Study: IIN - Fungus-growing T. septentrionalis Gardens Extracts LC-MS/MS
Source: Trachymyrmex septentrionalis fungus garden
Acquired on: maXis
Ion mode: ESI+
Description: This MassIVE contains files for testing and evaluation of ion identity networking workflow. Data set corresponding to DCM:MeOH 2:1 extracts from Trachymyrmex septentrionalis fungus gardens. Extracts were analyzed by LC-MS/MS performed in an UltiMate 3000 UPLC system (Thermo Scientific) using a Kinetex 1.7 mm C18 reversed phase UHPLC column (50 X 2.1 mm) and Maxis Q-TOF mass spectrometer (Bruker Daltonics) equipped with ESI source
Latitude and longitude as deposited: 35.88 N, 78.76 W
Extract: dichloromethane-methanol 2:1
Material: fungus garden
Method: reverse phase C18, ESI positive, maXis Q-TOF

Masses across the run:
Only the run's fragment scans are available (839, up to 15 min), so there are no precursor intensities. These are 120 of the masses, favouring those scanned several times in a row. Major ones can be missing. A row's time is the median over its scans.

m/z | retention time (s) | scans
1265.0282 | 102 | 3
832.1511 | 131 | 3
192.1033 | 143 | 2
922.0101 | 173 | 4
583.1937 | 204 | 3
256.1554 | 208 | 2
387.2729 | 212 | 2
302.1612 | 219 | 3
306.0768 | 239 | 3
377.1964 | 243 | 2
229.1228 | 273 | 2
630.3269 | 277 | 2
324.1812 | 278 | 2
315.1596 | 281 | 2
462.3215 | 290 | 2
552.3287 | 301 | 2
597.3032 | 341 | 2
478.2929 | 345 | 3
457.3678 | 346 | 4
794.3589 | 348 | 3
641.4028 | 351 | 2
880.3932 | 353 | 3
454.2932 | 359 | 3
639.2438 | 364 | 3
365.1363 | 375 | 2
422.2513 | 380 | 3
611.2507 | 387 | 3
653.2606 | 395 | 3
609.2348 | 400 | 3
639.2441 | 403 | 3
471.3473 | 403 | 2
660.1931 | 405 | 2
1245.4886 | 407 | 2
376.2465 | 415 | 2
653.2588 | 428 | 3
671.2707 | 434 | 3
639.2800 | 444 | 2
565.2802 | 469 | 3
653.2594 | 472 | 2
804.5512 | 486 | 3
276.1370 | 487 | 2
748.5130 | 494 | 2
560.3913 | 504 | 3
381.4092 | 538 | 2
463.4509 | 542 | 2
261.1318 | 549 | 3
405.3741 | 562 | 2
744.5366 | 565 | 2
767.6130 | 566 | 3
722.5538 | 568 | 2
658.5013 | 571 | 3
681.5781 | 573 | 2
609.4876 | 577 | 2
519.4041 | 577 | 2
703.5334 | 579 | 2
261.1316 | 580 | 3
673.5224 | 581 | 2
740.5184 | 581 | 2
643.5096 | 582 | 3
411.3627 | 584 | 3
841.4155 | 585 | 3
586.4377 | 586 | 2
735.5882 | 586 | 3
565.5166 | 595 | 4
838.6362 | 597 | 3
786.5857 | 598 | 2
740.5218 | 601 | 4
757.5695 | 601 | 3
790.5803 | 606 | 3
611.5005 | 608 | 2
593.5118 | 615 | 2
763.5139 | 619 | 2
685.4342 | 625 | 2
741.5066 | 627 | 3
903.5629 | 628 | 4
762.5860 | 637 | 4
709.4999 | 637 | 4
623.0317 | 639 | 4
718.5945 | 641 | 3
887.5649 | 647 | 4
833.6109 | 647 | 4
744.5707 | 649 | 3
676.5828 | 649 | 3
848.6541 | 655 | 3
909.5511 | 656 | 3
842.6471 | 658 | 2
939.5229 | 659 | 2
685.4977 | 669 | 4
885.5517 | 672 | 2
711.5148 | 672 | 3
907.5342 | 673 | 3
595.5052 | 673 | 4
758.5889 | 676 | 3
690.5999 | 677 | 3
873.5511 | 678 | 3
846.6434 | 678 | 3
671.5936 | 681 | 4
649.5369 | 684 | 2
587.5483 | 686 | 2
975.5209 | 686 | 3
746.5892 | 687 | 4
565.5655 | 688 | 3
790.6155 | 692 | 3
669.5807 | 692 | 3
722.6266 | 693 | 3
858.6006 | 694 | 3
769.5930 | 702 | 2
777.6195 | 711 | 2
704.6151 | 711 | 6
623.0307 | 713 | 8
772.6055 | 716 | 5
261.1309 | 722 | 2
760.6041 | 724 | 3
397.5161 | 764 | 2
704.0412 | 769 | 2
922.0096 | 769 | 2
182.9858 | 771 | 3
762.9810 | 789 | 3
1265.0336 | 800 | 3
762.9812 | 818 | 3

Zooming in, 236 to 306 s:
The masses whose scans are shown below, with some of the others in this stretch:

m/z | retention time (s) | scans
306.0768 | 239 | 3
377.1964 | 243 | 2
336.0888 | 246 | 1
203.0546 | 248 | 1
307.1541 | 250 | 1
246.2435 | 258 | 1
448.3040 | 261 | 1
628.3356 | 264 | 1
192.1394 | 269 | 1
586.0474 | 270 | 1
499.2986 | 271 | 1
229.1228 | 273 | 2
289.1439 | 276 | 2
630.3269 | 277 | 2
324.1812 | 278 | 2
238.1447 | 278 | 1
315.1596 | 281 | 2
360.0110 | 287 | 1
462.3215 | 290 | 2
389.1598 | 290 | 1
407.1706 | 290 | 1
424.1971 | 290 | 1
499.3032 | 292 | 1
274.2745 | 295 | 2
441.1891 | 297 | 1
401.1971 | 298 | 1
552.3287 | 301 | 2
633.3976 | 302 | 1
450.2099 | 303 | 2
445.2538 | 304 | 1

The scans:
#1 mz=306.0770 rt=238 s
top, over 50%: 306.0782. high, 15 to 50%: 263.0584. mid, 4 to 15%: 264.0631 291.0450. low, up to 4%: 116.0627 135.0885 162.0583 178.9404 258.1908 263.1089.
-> Likely formula C18H11NO4 ([M+H]+, ion C18H12NO4+). This scan alone may not settle the call.

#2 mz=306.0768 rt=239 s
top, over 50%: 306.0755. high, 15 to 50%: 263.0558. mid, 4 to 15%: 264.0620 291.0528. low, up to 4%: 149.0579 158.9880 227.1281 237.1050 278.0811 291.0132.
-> Ion formula probably C18H12NO4+.
Peak assignments:
- 278.0811: C17H12NO3+ loss of CO
- 306.0755: C18H12NO4+ (precursor)
Candidates for C18H11NO4 [M+H]+, with the chance of each:
- COc1ccc2c3c(nccc13)C(=O)c1cc3c(cc1-2)OCO3, p=0.19
- COc1ccc2ccnc3c2c1-c1cc2c(cc1C3=O)OCO2, p=0.10
- Lauterine, COc1ccc2c(c1)-c1c3c(cc4ccnc(c14)C2=O)OCO3, p=0.04
- other, p=0.67

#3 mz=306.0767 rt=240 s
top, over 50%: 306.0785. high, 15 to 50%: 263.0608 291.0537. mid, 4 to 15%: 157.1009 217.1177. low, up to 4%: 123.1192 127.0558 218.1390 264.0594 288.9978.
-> Ion formula C18H12NO4+; adduct and structure open. This scan alone may not settle the call.

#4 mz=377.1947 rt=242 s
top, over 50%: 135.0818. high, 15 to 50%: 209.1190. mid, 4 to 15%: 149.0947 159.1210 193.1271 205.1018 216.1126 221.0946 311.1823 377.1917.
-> Ion formula C21H29O6+; adduct and structure open. This scan alone may not settle the call.

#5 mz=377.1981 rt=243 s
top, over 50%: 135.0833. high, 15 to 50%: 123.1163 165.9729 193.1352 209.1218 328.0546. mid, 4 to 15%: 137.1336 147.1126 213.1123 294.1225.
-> Ion formula C21H29O6+; adduct and structure open. This scan alone may not settle the call. Some main peaks are unassigned, so the spectrum may be mixed.

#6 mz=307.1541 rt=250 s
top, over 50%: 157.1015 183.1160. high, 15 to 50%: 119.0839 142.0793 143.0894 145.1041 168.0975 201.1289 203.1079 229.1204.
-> Ion formula C17H23O5+; adduct and structure open.

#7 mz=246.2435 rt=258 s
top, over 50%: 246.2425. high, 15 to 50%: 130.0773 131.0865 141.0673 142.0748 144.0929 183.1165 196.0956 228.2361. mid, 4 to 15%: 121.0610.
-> Ion formula probably C14H32NO2+. This scan alone may not settle the call. Some main peaks are unassigned, so the spectrum may be mixed.

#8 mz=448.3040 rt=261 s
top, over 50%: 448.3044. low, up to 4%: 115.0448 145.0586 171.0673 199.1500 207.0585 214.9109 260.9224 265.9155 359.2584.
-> Ion formula probably C26H42NO5+.

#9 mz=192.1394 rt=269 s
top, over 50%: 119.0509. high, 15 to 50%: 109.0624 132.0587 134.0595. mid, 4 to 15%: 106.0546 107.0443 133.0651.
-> [M+H]+ of C12H17NO; best candidate, uncertain: DEET, CCN(CC)C(=O)c1cccc(C)c1. Some main peaks are unassigned, so the spectrum may be mixed.

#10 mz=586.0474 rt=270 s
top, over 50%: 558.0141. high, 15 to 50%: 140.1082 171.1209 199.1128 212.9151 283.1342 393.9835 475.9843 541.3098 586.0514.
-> Precursor loses C2H4 to 558.0141. Fragments with one fitting formula: 140.1082 C8H14NO+.

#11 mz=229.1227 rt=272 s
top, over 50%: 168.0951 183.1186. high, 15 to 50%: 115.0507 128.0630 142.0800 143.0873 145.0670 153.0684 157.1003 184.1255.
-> Ion formula C15H17O2+; adduct and structure open.

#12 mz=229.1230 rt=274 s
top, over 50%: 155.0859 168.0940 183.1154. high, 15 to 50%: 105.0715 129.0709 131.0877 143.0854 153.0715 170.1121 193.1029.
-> Ion formula C15H17O2+; adduct and structure open.
Peak assignments:
- 129.0709: C10H9+
- 143.0854: C11H11+ loss of C4H6O2
- 155.0859: C12H11+ loss of C3H6O2
- 183.1154: C14H15+ loss of CH2O2

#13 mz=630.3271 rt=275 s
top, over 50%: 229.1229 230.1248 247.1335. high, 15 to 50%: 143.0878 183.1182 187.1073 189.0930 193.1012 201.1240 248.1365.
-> Likely formula C17H22O5 ([2M+NH4]+, ion C34H48NO10+). Another ion of the same compound would help confirm this.
Peak assignments:
- 183.1182: C14H15+
- 193.1012: C15H13+
- 229.1229: C15H17O2+
- 247.1335: C15H19O3+

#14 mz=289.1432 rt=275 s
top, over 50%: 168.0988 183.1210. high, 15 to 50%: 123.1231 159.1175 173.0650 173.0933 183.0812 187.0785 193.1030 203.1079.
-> Likely formula C17H20O4 ([M+H]+, ion C17H21O4+). Some main peaks are unassigned, so the spectrum may be mixed.

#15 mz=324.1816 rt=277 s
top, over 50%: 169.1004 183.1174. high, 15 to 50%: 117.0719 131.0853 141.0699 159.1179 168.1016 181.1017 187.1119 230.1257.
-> Elutes with scan 13, and together they fit one molecule, C17H22O5, as [2M+NH4]+ there and [M+NH4]+ here. The ion is then C17H26NO5+.
Peak assignments:
- 131.0853: C10H11+
- 141.0699: C11H9+
- 159.1179: C12H15+
- 168.1016: C9H14NO2+
- 169.1004: C13H13+
- 181.1017: C14H13+
- 183.1174: C14H15+
- 187.1119: C13H15O+

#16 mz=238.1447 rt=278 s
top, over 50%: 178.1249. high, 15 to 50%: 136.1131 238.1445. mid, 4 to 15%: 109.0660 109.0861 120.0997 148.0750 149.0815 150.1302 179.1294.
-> Ion formula C13H20NO3+; adduct and structure open. This scan alone may not settle the call. Some main peaks are unassigned, so the spectrum may be mixed.

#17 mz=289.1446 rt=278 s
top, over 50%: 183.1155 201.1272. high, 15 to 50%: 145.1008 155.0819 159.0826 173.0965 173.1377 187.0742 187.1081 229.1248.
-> Likely formula C17H20O4 ([M+H]+, ion C17H21O4+).
Peak assignments:
- 145.1008: C11H13+
- 173.0965: C12H13O+
- 183.1155: C14H15+
- 187.0742: C12H11O2+
- 201.1272: C14H17O+ loss of C3H4O3

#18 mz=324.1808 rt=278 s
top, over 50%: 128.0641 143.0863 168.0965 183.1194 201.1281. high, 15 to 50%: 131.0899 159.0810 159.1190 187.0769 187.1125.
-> Appears at about the same time as scan 13, and together they fit one molecule, C17H22O5, as [2M+NH4]+ there and [M+NH4]+ here. The ion is then C17H26NO5+.

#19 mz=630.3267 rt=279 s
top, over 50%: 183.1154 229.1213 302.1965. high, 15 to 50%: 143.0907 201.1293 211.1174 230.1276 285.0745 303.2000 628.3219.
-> Ion formula probably C34H48NO10+. Another ion of the same compound would help confirm this.
Peak assignments:
- 183.1154: C14H15+
- 211.1174: C8H19O6+
- 229.1213: C15H17O2+
- 285.0745: C16H13O5+
- 302.1965: C15H28NO5+

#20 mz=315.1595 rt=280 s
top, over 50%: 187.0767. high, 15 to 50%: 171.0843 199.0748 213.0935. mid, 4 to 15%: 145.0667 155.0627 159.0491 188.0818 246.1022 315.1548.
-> Likely formula C19H22O4 ([M+H]+, ion C19H23O4+). This scan alone may not settle the call.
Peak assignments:
- 187.0767: C12H11O2+
- 199.0748: C13H11O2+

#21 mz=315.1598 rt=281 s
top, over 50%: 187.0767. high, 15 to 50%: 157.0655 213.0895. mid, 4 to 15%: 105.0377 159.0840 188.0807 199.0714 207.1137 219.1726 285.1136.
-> Likely formula C19H22O4 ([M+H]+, ion C19H23O4+).
Peak assignments:
- 157.0655: C11H9O+
- 187.0767: C12H11O2+
- 213.0895: C14H13O2+
- 285.1136: C17H17O4+ loss of C2H6

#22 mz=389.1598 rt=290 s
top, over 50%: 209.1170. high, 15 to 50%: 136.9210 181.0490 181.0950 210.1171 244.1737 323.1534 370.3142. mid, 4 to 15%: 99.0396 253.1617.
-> Ion formula probably C21H25O7+. Some main peaks are unassigned, so the spectrum may be mixed.

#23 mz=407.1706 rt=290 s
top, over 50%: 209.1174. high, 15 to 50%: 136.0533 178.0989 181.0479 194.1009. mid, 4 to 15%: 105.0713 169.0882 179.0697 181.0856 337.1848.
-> Likely formula C21H26O8 ([M+H]+, ion C21H27O8+). Likely class: Benzene and substituted derivatives.
Peak assignments:
- 179.0697: C10H11O3+
- 181.0479: C9H9O4+
- 181.0856: C10H13O3+
- 209.1174: C12H17O3+
Candidates for C21H26O8 [M+H]+, with the chance of each:
- COc1cc(CC(C)Oc2c(OC)cc(C(=O)O)cc2OC)cc(OC)c1OC (in silico), p=0.11
- other, p=0.89

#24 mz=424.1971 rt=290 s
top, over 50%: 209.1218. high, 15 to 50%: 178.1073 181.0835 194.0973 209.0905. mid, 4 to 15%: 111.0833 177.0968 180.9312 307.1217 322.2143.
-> Ion formula probably C21H30NO8+. Another ion of the same compound would help confirm this.

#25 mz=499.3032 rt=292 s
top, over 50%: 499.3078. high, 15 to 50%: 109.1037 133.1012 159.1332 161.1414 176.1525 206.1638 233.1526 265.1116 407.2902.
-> Ion formula probably C30H43O6+. This scan alone may not settle the call. Some main peaks are unassigned, so the spectrum may be mixed.

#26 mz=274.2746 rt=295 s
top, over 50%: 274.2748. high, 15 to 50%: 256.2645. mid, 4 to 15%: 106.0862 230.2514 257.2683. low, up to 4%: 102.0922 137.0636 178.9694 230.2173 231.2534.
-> Likely formula C16H35NO2 ([M+H]+, ion C16H36NO2+).
Peak assignments:
- 102.0922: C5H12NO+
- 106.0862: C4H12NO2+
- 256.2645: C16H34NO+ loss of H2O
- 274.2748: C16H36NO2+ (precursor)
Candidates, with the chance of each:
- Palmitic acid, CCCCCCCCCCCCCCCC(=O)O as [M+NH4]+, p=0.06
- Lauryldiethanolamine, CCCCCCCCCCCCN(CCO)CCO as [M+H]+, p=0.05
- other, p=0.89

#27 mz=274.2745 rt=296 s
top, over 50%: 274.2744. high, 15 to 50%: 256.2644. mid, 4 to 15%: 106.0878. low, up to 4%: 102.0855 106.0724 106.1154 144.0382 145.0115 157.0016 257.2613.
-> Ion formula probably C16H36NO2+.
Peak assignments:
- 256.2644: C16H34NO+ loss of H2O
- 274.2744: C16H36NO2+ (precursor)

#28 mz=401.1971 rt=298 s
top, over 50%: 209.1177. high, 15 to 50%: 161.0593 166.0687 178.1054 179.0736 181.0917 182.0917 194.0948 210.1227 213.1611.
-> Ion formula probably C23H29O6+. This scan alone may not settle the call. Some main peaks are unassigned, so the spectrum may be mixed.

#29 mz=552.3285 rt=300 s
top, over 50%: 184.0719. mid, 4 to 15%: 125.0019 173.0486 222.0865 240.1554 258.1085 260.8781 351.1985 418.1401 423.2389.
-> Ion formula probably C26H51NO9P+.
Peak assignments:
- 184.0719: C5H15NO4P+
- 258.1085: C8H21NO6P+

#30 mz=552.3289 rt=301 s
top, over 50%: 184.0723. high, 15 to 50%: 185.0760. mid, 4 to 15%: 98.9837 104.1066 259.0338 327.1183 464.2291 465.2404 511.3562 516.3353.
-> Ion formula probably C26H51NO9P+.
Peak assignments:
- 98.9837: H4O4P+
- 104.1066: C5H14NO+
- 184.0723: C5H15NO4P+
- 327.1183: C12H24O8P+

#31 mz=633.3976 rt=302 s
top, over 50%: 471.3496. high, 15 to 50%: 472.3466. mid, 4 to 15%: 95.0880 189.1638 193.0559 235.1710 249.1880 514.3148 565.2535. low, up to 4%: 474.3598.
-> Ion formula probably C36H57O9+.
Peak assignments:
- 189.1638: C14H21+
- 235.1710: C15H23O2+
- 471.3496: C30H47O4+

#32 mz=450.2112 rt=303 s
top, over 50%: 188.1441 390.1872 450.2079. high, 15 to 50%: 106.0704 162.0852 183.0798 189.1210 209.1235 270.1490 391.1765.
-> Precursor loses C6H12O6 to 270.1490.

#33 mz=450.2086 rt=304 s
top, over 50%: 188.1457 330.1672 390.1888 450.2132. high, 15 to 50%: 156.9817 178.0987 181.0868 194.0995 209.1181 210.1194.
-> Precursor loses C2H4O2 to 390.1888.

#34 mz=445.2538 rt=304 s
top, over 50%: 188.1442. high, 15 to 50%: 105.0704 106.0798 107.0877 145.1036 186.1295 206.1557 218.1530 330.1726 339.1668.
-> Fragments with one fitting formula: 105.0704 C8H9+.

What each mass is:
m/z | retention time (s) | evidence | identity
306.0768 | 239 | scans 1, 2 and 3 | probably C18H11NO4 [M+H]+
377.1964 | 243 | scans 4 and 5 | probably C21H29O6+
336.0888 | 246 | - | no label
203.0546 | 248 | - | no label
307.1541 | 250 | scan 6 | probably C17H23O5+
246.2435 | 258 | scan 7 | tentatively C14H32NO2+ (the spectrum may be mixed)
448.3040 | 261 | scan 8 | tentatively C26H42NO5+
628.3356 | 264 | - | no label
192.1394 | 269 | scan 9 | tentatively DEET, C12H17NO [M+H]+ (the spectrum may be mixed)
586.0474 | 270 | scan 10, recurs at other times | no label (perhaps background, or a peak's tail)
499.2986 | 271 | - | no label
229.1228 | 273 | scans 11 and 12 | probably C15H17O2+
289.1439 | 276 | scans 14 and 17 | probably C17H20O4 [M+H]+ (the spectrum may be mixed)
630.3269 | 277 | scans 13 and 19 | probably C17H22O5 [2M+NH4]+
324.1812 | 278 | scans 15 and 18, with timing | probably [M+NH4]+ of the molecule that gives 630.3269 (C17H22O5)
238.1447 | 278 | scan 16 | probably C13H20NO3+ (the spectrum may be mixed)
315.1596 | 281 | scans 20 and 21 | probably C19H22O4 [M+H]+
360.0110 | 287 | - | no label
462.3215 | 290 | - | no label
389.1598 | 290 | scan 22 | tentatively C21H25O7+ (the spectrum may be mixed)
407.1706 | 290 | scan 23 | probably C21H26O8 [M+H]+
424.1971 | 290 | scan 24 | tentatively C21H30NO8+
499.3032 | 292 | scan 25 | tentatively C30H43O6+ (the spectrum may be mixed)
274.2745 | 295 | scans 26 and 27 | probably C16H35NO2 [M+H]+
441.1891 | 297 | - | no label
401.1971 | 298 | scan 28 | tentatively C23H29O6+ (the spectrum may be mixed)
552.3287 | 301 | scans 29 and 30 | tentatively C26H51NO9P+
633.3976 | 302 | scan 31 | tentatively C36H57O9+
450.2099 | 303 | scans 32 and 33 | no label
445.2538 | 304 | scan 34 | no label

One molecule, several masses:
- At 277 s, 2 masses probably come from one molecule, C17H22O5: 630.3269 [2M+NH4]+ and 324.1812 [M+NH4]+.